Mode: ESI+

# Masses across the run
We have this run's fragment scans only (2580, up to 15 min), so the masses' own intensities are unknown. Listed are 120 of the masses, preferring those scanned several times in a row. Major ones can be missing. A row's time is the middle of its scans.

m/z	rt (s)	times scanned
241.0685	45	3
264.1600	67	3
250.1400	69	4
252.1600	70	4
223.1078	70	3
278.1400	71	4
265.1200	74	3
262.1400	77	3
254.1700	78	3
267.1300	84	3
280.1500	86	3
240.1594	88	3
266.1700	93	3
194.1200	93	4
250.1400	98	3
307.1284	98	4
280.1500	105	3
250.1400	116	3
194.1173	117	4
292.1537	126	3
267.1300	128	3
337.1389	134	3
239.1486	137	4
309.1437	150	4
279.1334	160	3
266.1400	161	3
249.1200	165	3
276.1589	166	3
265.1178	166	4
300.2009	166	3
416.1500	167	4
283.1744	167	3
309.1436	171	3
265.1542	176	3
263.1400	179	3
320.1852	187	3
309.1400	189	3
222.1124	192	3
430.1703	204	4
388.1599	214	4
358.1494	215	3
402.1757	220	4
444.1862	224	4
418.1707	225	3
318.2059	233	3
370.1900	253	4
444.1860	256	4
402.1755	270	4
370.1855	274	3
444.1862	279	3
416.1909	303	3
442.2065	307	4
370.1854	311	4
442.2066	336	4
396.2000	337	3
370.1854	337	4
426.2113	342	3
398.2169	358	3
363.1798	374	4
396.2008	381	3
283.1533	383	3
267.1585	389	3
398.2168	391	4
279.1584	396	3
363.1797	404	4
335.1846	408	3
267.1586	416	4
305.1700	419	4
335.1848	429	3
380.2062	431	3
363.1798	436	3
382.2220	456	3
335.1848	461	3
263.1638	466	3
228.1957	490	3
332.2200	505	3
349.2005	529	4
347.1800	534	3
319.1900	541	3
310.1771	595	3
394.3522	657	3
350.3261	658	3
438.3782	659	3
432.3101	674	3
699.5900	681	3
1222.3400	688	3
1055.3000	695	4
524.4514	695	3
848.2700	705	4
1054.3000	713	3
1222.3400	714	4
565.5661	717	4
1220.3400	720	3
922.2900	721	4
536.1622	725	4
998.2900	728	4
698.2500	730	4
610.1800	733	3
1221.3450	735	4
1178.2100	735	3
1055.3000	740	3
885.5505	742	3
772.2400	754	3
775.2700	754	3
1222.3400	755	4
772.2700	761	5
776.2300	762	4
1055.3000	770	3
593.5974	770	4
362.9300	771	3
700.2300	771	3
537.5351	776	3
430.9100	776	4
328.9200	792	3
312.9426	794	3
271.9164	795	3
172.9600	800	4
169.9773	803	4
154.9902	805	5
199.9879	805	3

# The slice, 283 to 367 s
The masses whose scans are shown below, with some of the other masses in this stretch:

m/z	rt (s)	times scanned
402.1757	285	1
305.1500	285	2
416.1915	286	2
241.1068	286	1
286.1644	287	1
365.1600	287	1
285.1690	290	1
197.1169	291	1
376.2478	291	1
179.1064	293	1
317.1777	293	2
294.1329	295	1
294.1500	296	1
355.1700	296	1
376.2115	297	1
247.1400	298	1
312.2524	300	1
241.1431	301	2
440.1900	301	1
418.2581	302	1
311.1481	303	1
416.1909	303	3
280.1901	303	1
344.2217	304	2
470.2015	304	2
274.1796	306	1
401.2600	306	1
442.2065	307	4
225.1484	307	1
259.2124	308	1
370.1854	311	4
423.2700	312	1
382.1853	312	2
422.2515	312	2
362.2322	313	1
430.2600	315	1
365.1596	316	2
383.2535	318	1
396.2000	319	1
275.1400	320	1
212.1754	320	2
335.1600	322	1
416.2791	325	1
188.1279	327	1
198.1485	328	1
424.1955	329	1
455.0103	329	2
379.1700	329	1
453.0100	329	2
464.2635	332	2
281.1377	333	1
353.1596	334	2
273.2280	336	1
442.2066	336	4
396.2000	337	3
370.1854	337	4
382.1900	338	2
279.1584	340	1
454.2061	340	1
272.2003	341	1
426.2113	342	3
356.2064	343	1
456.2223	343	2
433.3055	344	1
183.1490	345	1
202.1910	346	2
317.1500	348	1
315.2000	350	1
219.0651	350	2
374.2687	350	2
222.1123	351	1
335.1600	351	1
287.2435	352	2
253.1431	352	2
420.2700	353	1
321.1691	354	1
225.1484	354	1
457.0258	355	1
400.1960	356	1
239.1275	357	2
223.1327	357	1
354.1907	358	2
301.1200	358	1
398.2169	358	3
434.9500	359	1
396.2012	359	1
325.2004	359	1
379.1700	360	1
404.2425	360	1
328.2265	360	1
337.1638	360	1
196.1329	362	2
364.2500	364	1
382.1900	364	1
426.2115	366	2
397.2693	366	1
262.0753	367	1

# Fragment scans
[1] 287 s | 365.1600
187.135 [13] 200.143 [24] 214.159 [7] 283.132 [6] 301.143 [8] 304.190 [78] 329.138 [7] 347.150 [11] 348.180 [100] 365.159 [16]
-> Likely formula C19H24O7 ([M+H]+, ion C19H25O7+). Much of the strong signal is not assigned to this ion.

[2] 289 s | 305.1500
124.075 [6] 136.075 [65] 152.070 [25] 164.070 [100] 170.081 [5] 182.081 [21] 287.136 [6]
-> Composition C16H21N2O4+; not identified further. Confidence 1.00. Class: Pyridines and derivatives.
Peaks:
124.075 C7H10NO+
136.075 C8H10NO+
152.070 C8H10NO2+
164.070 C9H10NO2+
170.081 C8H12NO3+
182.081 C9H12NO3+

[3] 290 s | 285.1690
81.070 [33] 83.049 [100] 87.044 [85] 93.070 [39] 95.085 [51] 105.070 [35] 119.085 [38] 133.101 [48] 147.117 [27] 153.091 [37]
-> Likely formula C15H24O5 ([M+H]+, ion C15H25O5+). Confidence 0.95.
Peaks:
81.070 C6H9+
83.049 C5H7O+
87.044 C4H7O2+
93.070 C7H9+
95.085 C7H11+
105.070 C8H9+
119.085 C9H11+
133.101 C10H13+
147.117 C11H15+
153.091 C9H13O2+

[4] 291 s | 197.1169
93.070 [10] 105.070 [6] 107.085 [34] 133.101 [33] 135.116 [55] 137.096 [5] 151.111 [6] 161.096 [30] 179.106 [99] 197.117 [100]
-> C11H16O3, seen as [M+H]+. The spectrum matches Loliolide, CC1(C)CC(O)CC2(C)OC(=O)C=C12 (MSI level 2). Compound class: Benzofurans.
Peaks:
93.070 C7H9+
105.070 C8H9+
107.085 C8H11+
133.101 C10H13+
135.116 C10H15+
137.096 C9H13O+
151.111 C10H15O+
161.096 C11H13O+
179.106 C11H15O2+
197.117 C11H17O3+ (precursor)

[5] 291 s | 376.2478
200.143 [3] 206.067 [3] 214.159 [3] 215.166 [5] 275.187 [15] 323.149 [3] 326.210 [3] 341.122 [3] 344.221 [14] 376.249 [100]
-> Likely formula C22H33NO4 ([M+H]+, ion C22H34NO4+). Confidence 0.77.
Peaks:
200.143 C14H18N+
214.159 C15H20N+
215.166 C15H21N+•
275.187 C17H25NO2+•
326.210 C21H28NO2+
344.221 C21H30NO3+
376.249 C22H34NO4+ (precursor)

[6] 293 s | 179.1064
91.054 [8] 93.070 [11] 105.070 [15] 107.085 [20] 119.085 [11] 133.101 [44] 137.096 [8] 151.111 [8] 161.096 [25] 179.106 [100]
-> Appears at about the same time as scan 4, and together they fit one molecule, C11H16O3, as [M+H]+ there and [M+H-H2O]+ here. So this ion is probably C11H15O2+.
Peaks:
91.054 C7H7+
93.070 C7H9+
105.070 C8H9+
107.085 C8H11+
119.085 C9H11+
133.101 C10H13+
137.096 C9H13O+
151.111 C10H15O+
161.096 C11H13O+
179.106 C11H15O2+ (precursor)

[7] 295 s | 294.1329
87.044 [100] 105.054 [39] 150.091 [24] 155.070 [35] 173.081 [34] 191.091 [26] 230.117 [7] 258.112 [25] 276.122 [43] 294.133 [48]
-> Likely formula C15H19NO5 ([M+H]+, ion C15H20NO5+). Confidence 0.73.
Peaks:
87.044 C4H7O2+
105.054 C4H9O3+
150.091 C9H12NO+
155.070 C8H11O3+
173.081 C8H13O4+
191.091 C8H15O5+
230.117 C14H16NO2+
258.112 C15H16NO3+
276.122 C15H18NO4+
294.133 C15H20NO5+ (precursor)

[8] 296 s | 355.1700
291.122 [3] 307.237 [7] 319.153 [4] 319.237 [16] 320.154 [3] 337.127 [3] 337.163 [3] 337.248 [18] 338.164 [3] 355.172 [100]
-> Not annotated.

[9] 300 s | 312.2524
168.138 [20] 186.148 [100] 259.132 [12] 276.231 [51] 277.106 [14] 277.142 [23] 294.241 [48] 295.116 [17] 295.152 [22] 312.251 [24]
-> Likely formula C18H33NO3 ([M+H]+, ion C18H34NO3+). Confidence 0.76.
Peaks:
168.138 C10H18NO+
186.148 C10H20NO2+
276.231 C18H30NO+
294.241 C18H32NO2+
312.251 C18H34NO3+ (precursor)

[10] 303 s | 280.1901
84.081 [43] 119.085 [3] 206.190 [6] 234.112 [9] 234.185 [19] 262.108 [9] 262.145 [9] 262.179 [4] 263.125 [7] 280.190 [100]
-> Composition C16H26NO3+; not identified further. Confidence 0.99.
Peaks:
84.081 C5H10N+
119.085 C9H11+
206.190 C14H24N+
234.185 C15H24NO+
262.179 C16H24NO2+
280.190 C16H26NO3+ (precursor)

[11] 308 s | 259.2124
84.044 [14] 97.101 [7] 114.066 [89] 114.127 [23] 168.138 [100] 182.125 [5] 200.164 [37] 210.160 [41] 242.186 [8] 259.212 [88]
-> Likely formula C12H26N4O2 ([M+H]+, ion C12H27N4O2+). Confidence 0.85. Class: Carboxylic acids and derivatives.
Peaks:
84.044 C4H6NO+
97.101 C7H13+
114.066 C4H8N3O+
114.127 C7H16N+
168.138 C10H18NO+
200.164 C11H22NO2+
210.160 C11H20N3O+
242.186 C12H24N3O2+
259.212 C12H27N4O2+ (precursor)

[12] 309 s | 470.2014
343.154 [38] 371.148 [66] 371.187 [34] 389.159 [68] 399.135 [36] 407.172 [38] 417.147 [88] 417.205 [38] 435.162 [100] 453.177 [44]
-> Composition C22H32NO10+; not identified further. Confidence 1.00.
Peaks:
343.154 C20H23O5+
371.148 C21H23O6+
389.159 C21H25O7+
435.162 C22H27O9+
453.177 C22H29O10+

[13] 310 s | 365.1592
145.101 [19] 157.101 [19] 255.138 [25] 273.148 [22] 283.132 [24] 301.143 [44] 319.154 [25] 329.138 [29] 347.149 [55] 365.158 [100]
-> Composition C19H25O7+; not identified further. Confidence 1.00.
Peaks:
145.101 C11H13+
157.101 C12H13+
255.138 C17H19O2+
273.148 C17H21O3+
283.132 C18H19O3+
301.143 C18H21O4+
319.154 C18H23O5+
329.138 C19H21O5+
347.149 C19H23O6+
365.158 C19H25O7+ (precursor)

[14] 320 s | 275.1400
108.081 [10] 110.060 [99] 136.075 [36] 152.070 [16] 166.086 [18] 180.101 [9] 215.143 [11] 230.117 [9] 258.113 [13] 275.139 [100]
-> Composition C15H19N2O3+; not identified further. Confidence 0.94.
Peaks:
108.081 C7H10N+
110.060 C6H8NO+
136.075 C8H10NO+
152.070 C8H10NO2+
166.086 C9H12NO2+
180.101 C10H14NO2+
230.117 C14H16NO2+
275.139 C15H19N2O3+ (precursor)

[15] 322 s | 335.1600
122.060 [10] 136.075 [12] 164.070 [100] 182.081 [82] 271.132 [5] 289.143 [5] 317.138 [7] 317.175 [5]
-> Composition C17H23N2O5+; not identified further. Confidence 0.97.
Peaks:
122.060 C7H8NO+
136.075 C8H10NO+
164.070 C9H10NO2+
182.081 C9H12NO3+
Ranked candidates for C17H22N2O5 [M+H]+:
0.34 CC(=O)c1c(C)[nH]c(C(=O)N2CC3COCCC3(C(=O)O)C2)c1C
0.66 other

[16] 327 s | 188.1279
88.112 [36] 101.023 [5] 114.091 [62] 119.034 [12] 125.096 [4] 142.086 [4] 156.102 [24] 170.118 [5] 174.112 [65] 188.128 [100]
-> Likely formula C9H17NO3 ([M+H]+, ion C9H18NO3+). Confidence 0.93.
Peaks:
88.112 C5H14N+
101.023 C4H5O3+
114.091 C6H12NO+
125.096 C8H13O+
142.086 C7H12NO2+
156.102 C8H14NO2+
170.118 C9H16NO2+
174.112 C8H16NO3+
188.128 C9H18NO3+ (precursor)
Ranked candidates for C9H17NO3 [M+H]+:
0.11 methyl 3-(3-methylbutylamino)-3-oxopropanoate, COC(=O)CC(=O)NCCC(C)C
0.89 other

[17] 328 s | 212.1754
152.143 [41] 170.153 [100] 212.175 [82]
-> Likely formula C11H21N3O ([M+H]+, ion C11H22N3O+). Confidence 0.82.
Peaks:
152.143 C10H18N+
170.153 C10H20NO+
212.175 C11H22N3O+ (precursor)

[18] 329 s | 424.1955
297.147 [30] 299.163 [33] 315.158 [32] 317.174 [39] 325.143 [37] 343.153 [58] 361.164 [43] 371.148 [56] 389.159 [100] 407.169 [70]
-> Likely formula C21H26O8 ([M+NH4]+, ion C21H30NO8+). Confidence 0.93.
Peaks:
297.147 C19H21O3+
299.163 C19H23O3+
315.158 C19H23O4+
317.174 C19H25O4+
325.143 C20H21O4+
343.153 C20H23O5+
361.164 C20H25O6+
371.148 C21H23O6+
389.159 C21H25O7+
407.169 C21H27O8+

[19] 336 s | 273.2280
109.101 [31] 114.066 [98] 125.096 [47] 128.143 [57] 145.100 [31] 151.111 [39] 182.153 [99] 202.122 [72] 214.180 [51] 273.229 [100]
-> Likely formula C13H28N4O2 ([M+H]+, ion C13H29N4O2+). A better scan would help confirm this. Confidence 0.73.
Peaks:
109.101 C8H13+
114.066 C4H8N3O+
125.096 C8H13O+
128.143 C8H18N+
145.100 C11H13+
151.111 C10H15O+
182.153 C11H20NO+
214.180 C12H24NO2+
273.229 C13H29N4O2+ (precursor)

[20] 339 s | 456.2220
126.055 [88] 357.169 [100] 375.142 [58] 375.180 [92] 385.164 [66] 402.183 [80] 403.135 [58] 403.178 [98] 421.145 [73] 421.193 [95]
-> Composition C22H34NO9+; not identified further. Confidence 0.97.
Peaks:
357.169 C21H25O5+
375.142 C20H23O7+
375.180 C21H27O6+
385.164 C22H25O6+

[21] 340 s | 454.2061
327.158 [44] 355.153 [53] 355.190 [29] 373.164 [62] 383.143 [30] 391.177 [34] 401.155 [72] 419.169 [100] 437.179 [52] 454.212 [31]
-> Likely formula C22H28O9 ([M+NH4]+, ion C22H32NO9+). Confidence 0.96.
Peaks:
327.158 C20H23O4+
355.153 C21H23O5+
373.164 C21H25O6+
419.169 C22H27O8+
437.179 C22H29O9+
454.212 C22H32NO9+ (precursor)

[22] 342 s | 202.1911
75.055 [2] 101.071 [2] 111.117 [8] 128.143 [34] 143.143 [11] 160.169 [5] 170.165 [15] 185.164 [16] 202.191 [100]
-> Likely formula C10H23N3O ([M+H]+, ion C10H24N3O+). Confidence 0.97. Class: Organonitrogen compounds.
Peaks:
75.055 C2H7N2O+
101.071 C4H9N2O+
111.117 C8H15+
128.143 C8H18N+
143.143 C9H19O+
160.169 C9H22NO+
170.165 C9H20N3+
185.164 C10H21N2O+
202.191 C10H24N3O+ (precursor)

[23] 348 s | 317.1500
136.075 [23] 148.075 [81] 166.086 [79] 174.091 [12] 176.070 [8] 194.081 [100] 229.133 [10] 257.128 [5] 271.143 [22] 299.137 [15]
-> Likely formula C17H20N2O4 ([M+H]+, ion C17H21N2O4+). Confidence 0.85.
Peaks:
136.075 C8H10NO+
148.075 C9H10NO+
166.086 C9H12NO2+
174.091 C11H12NO+
176.070 C10H10NO2+
194.081 C10H12NO3+
229.133 C14H17N2O+
257.128 C15H17N2O2+
271.143 C16H19N2O2+
299.137 C17H19N2O3+
Ranked candidates for C17H20N2O4 [M+H]+:
0.13 Cc1c(C=O)[nH]c(Cc2[nH]c(C=O)c(C)c2CCC(=O)O)c1C (in silico)
0.03 Cc1c(C=O)[nH]c(Cc2[nH]c(C=O)c(CCC(=O)O)c2C)c1C (in silico)
0.84 other

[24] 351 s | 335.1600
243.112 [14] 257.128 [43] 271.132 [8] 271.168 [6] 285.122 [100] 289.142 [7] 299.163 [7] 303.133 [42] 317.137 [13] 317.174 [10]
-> Likely formula C17H22N2O5 ([M+H]+, ion C17H23N2O5+). Confidence 0.84.
Peaks:
243.112 C14H15N2O2+
257.128 C15H17N2O2+
285.122 C16H17N2O3+
303.133 C16H19N2O4+

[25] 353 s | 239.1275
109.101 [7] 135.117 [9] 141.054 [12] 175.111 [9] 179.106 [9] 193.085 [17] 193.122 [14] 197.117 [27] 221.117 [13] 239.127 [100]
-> Likely formula C13H18O4 ([M+H]+, ion C13H19O4+). Confidence 0.92.
Peaks:
109.101 C8H13+
135.117 C10H15+
141.054 C7H9O3+
175.111 C12H15O+
179.106 C11H15O2+
193.085 C11H13O3+
193.122 C12H17O2+
197.117 C11H17O3+
221.117 C13H17O3+
239.127 C13H19O4+ (precursor)

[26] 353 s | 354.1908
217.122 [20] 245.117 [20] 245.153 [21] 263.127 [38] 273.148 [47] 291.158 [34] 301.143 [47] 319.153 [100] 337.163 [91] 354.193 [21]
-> Likely formula C18H24O6 ([M+NH4]+, ion C18H28NO6+). Confidence 0.98.
Peaks:
217.122 C14H17O2+
245.117 C15H17O3+
245.153 C16H21O2+
263.127 C15H19O4+
273.148 C17H21O3+
291.158 C17H23O4+
301.143 C18H21O4+
319.153 C18H23O5+
337.163 C18H25O6+
354.193 C18H28NO6+ (precursor)

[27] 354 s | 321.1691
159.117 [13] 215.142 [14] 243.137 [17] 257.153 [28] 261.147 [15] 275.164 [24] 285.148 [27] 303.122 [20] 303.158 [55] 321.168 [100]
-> Composition C18H25O5+; not identified further. Confidence 1.00.
Peaks:
159.117 C12H15+
215.142 C15H19O+
243.137 C16H19O2+
257.153 C17H21O2+
261.147 C16H21O3+
275.164 C17H23O3+
285.148 C18H21O3+
303.158 C18H23O4+
321.168 C18H25O5+ (precursor)

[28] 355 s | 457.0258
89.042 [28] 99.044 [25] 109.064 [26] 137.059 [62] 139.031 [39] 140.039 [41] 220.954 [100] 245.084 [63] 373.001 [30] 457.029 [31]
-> Low-mass fragments fit 109.064 C7H9O+.

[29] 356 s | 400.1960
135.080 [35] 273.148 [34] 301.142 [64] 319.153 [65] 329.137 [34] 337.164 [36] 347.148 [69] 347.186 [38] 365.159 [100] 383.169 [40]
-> Likely formula C19H26O8 ([M+NH4]+, ion C19H30NO8+). Confidence 0.89.
Peaks:
135.080 C9H11O+
273.148 C17H21O3+
301.142 C18H21O4+
319.153 C18H23O5+
329.137 C19H21O5+
337.164 C18H25O6+
347.148 C19H23O6+
365.159 C19H25O7+
383.169 C19H27O8+

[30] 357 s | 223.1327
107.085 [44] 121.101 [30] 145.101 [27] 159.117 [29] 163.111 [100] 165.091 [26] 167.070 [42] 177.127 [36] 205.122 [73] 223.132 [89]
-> Composition C13H19O3+; not identified further. Confidence 1.00.
Peaks:
107.085 C8H11+
121.101 C9H13+
145.101 C11H13+
159.117 C12H15+
163.111 C11H15O+
165.091 C10H13O2+
167.070 C9H11O3+
177.127 C12H17O+
205.122 C13H17O2+
223.132 C13H19O3+ (precursor)

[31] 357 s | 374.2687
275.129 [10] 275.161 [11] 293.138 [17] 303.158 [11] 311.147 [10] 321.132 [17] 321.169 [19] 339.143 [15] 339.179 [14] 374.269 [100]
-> Likely formula C23H35NO3 ([M+H]+, ion C23H36NO3+).

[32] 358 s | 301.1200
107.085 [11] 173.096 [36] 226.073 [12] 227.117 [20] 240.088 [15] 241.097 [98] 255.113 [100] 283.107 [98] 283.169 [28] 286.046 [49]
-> Low-mass fragments fit 107.085 C8H11+.

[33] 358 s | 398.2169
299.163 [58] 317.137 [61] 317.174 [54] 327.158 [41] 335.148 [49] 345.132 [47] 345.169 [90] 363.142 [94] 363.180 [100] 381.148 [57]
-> Likely formula C20H28O7 ([M+NH4]+, ion C20H32NO7+). Confidence 0.95.
Peaks:
299.163 C19H23O3+
317.137 C18H21O5+
317.174 C19H25O4+
327.158 C20H23O4+
335.148 C18H23O6+
345.169 C20H25O5+
363.180 C20H27O6+

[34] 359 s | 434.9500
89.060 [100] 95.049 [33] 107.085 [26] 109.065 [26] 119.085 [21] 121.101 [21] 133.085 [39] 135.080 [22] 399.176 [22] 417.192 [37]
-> Low-mass fragments fit 135.080 C9H11O+, 121.101 C9H13+, 119.085 C9H11+, 109.065 C7H9O+, 107.085 C8H11+, 95.049 C6H7O+, 89.060 C4H9O2+.

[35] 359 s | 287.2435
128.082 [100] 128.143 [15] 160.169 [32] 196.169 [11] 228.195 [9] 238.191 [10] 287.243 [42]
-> Likely formula C14H30N4O2 ([M+H]+, ion C14H31N4O2+). Confidence 0.95.
Peaks:
128.082 C5H10N3O+
128.143 C8H18N+
160.169 C9H22NO+
196.169 C12H22NO+
228.195 C13H26NO2+
238.191 C13H24N3O+
287.243 C14H31N4O2+ (precursor)

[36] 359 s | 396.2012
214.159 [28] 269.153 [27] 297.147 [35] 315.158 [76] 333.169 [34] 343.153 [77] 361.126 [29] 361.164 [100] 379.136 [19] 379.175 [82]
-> Composition C20H30NO7+; not identified further. Confidence 1.00.
Peaks:
214.159 C15H20N+
269.153 C18H21O2+
297.147 C19H21O3+
315.158 C19H23O4+
333.169 C19H25O5+
343.153 C20H23O5+
361.164 C20H25O6+
379.175 C20H27O7+

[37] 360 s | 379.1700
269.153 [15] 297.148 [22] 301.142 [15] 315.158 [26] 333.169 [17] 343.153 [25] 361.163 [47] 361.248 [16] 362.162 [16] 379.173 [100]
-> Unassigned.

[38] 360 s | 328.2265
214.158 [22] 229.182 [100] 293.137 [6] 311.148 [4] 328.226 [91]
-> Best ion formula, uncertain: C21H30NO2+. Confidence 0.80.
Peaks:
214.158 C15H20N+
229.182 C16H23N+•
328.226 C21H30NO2+ (precursor)

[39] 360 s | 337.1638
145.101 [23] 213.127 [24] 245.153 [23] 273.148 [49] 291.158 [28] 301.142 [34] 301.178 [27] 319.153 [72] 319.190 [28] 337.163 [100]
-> Composition C18H25O6+; not identified further. Confidence 1.00.
Peaks:
145.101 C11H13+
213.127 C15H17O+
245.153 C16H21O2+
273.148 C17H21O3+
291.158 C17H23O4+
301.142 C18H21O4+
319.153 C18H23O5+
337.163 C18H25O6+ (precursor)

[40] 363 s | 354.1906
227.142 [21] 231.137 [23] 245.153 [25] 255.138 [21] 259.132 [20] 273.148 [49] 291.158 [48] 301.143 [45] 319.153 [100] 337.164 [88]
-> Likely formula C18H24O6 ([M+NH4]+, ion C18H28NO6+). Confidence 0.98.
Peaks:
227.142 C16H19O+
231.137 C15H19O2+
245.153 C16H21O2+
255.138 C17H19O2+
259.132 C16H19O3+
273.148 C17H21O3+
291.158 C17H23O4+
301.143 C18H21O4+
319.153 C18H23O5+
337.164 C18H25O6+

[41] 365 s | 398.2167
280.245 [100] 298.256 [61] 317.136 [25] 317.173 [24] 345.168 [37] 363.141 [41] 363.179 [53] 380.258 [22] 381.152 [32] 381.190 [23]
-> Composition C20H32NO7+; not identified further. A better scan would help confirm this.

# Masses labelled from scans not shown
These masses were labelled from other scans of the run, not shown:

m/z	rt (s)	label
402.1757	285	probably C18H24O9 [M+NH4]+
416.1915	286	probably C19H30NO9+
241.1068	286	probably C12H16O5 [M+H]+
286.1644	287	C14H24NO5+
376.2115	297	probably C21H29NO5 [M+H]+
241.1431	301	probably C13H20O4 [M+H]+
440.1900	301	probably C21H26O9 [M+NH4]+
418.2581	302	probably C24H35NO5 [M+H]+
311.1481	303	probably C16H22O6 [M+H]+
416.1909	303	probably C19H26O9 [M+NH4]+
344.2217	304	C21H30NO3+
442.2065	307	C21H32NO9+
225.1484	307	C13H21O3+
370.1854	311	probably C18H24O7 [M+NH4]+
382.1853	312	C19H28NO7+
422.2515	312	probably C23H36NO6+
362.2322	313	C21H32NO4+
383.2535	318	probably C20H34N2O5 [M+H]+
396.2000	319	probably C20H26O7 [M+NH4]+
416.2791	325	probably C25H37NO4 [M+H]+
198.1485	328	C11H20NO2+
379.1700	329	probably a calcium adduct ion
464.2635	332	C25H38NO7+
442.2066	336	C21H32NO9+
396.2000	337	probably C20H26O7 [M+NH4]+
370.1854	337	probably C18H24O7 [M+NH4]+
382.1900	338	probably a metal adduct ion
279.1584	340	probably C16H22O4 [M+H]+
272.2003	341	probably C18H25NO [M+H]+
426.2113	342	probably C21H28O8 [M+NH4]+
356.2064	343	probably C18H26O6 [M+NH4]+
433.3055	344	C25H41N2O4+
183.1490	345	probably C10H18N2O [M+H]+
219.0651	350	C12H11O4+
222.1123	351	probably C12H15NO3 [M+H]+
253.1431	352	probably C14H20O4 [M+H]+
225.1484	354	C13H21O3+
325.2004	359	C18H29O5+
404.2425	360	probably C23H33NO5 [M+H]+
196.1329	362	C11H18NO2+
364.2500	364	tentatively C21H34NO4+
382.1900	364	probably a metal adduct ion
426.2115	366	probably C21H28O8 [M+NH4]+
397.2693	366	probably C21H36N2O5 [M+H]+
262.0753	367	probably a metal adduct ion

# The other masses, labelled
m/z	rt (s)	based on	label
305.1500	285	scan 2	C16H21N2O4+
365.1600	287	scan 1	probably C19H24O7 [M+H]+ (the spectrum may be mixed)
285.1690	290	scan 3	probably C15H24O5 [M+H]+
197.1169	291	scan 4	putatively Loliolide, C11H16O3 [M+H]+
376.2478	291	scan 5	probably C22H33NO4 [M+H]+
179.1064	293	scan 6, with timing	probably [M+H-H2O]+ of the molecule that gives 197.1169 (putatively Loliolide)
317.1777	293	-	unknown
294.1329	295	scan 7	probably C15H19NO5 [M+H]+
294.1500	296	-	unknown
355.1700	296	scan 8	unknown
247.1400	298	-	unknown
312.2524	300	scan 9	probably C18H33NO3 [M+H]+
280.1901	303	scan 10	C16H26NO3+
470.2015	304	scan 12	C22H32NO10+
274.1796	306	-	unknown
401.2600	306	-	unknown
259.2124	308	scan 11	probably C12H26N4O2 [M+H]+
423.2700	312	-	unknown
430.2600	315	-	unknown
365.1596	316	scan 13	C19H25O7+
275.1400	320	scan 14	C15H19N2O3+
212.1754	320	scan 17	probably C11H21N3O [M+H]+
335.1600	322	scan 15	C17H23N2O5+
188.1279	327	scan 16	probably C9H17NO3 [M+H]+
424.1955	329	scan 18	probably C21H26O8 [M+NH4]+
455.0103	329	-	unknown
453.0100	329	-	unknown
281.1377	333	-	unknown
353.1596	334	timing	probably [M+H]+ of the molecule that gives 370.1854 (C18H24O7)
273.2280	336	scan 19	probably C13H28N4O2 [M+H]+
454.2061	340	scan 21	probably C22H28O9 [M+NH4]+
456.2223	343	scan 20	C22H34NO9+
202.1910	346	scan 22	probably C10H23N3O [M+H]+
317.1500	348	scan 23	probably C17H20N2O4 [M+H]+
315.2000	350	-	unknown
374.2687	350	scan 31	probably C23H35NO3 [M+H]+
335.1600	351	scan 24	probably C17H22N2O5 [M+H]+
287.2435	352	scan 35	probably C14H30N4O2 [M+H]+
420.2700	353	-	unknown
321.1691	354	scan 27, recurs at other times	C18H25O5+ (perhaps background, or a peak's tail)
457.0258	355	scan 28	unknown
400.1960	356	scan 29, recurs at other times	probably C19H26O8 [M+NH4]+ (perhaps background, or a peak's tail)
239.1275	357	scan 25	probably C13H18O4 [M+H]+
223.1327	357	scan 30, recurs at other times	C13H19O3+ (perhaps background, or a peak's tail)
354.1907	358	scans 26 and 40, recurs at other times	probably C18H24O6 [M+NH4]+ (perhaps background, or a peak's tail)
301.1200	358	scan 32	unknown
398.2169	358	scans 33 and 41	probably C20H28O7 [M+NH4]+
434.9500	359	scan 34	unknown
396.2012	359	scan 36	C20H30NO7+
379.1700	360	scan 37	unknown
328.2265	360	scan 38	tentatively C21H30NO2+
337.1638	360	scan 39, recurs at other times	C18H25O6+ (perhaps background, or a peak's tail)

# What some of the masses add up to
- At 291 s, 2 masses probably come from one molecule, putatively Loliolide (C11H16O3): 197.1169 [M+H]+ and 179.1064 [M+H-H2O]+.
- At 337 s, 2 masses probably come from one molecule, C18H24O7: 370.1854 [M+NH4]+ and 353.1596 [M+H]+.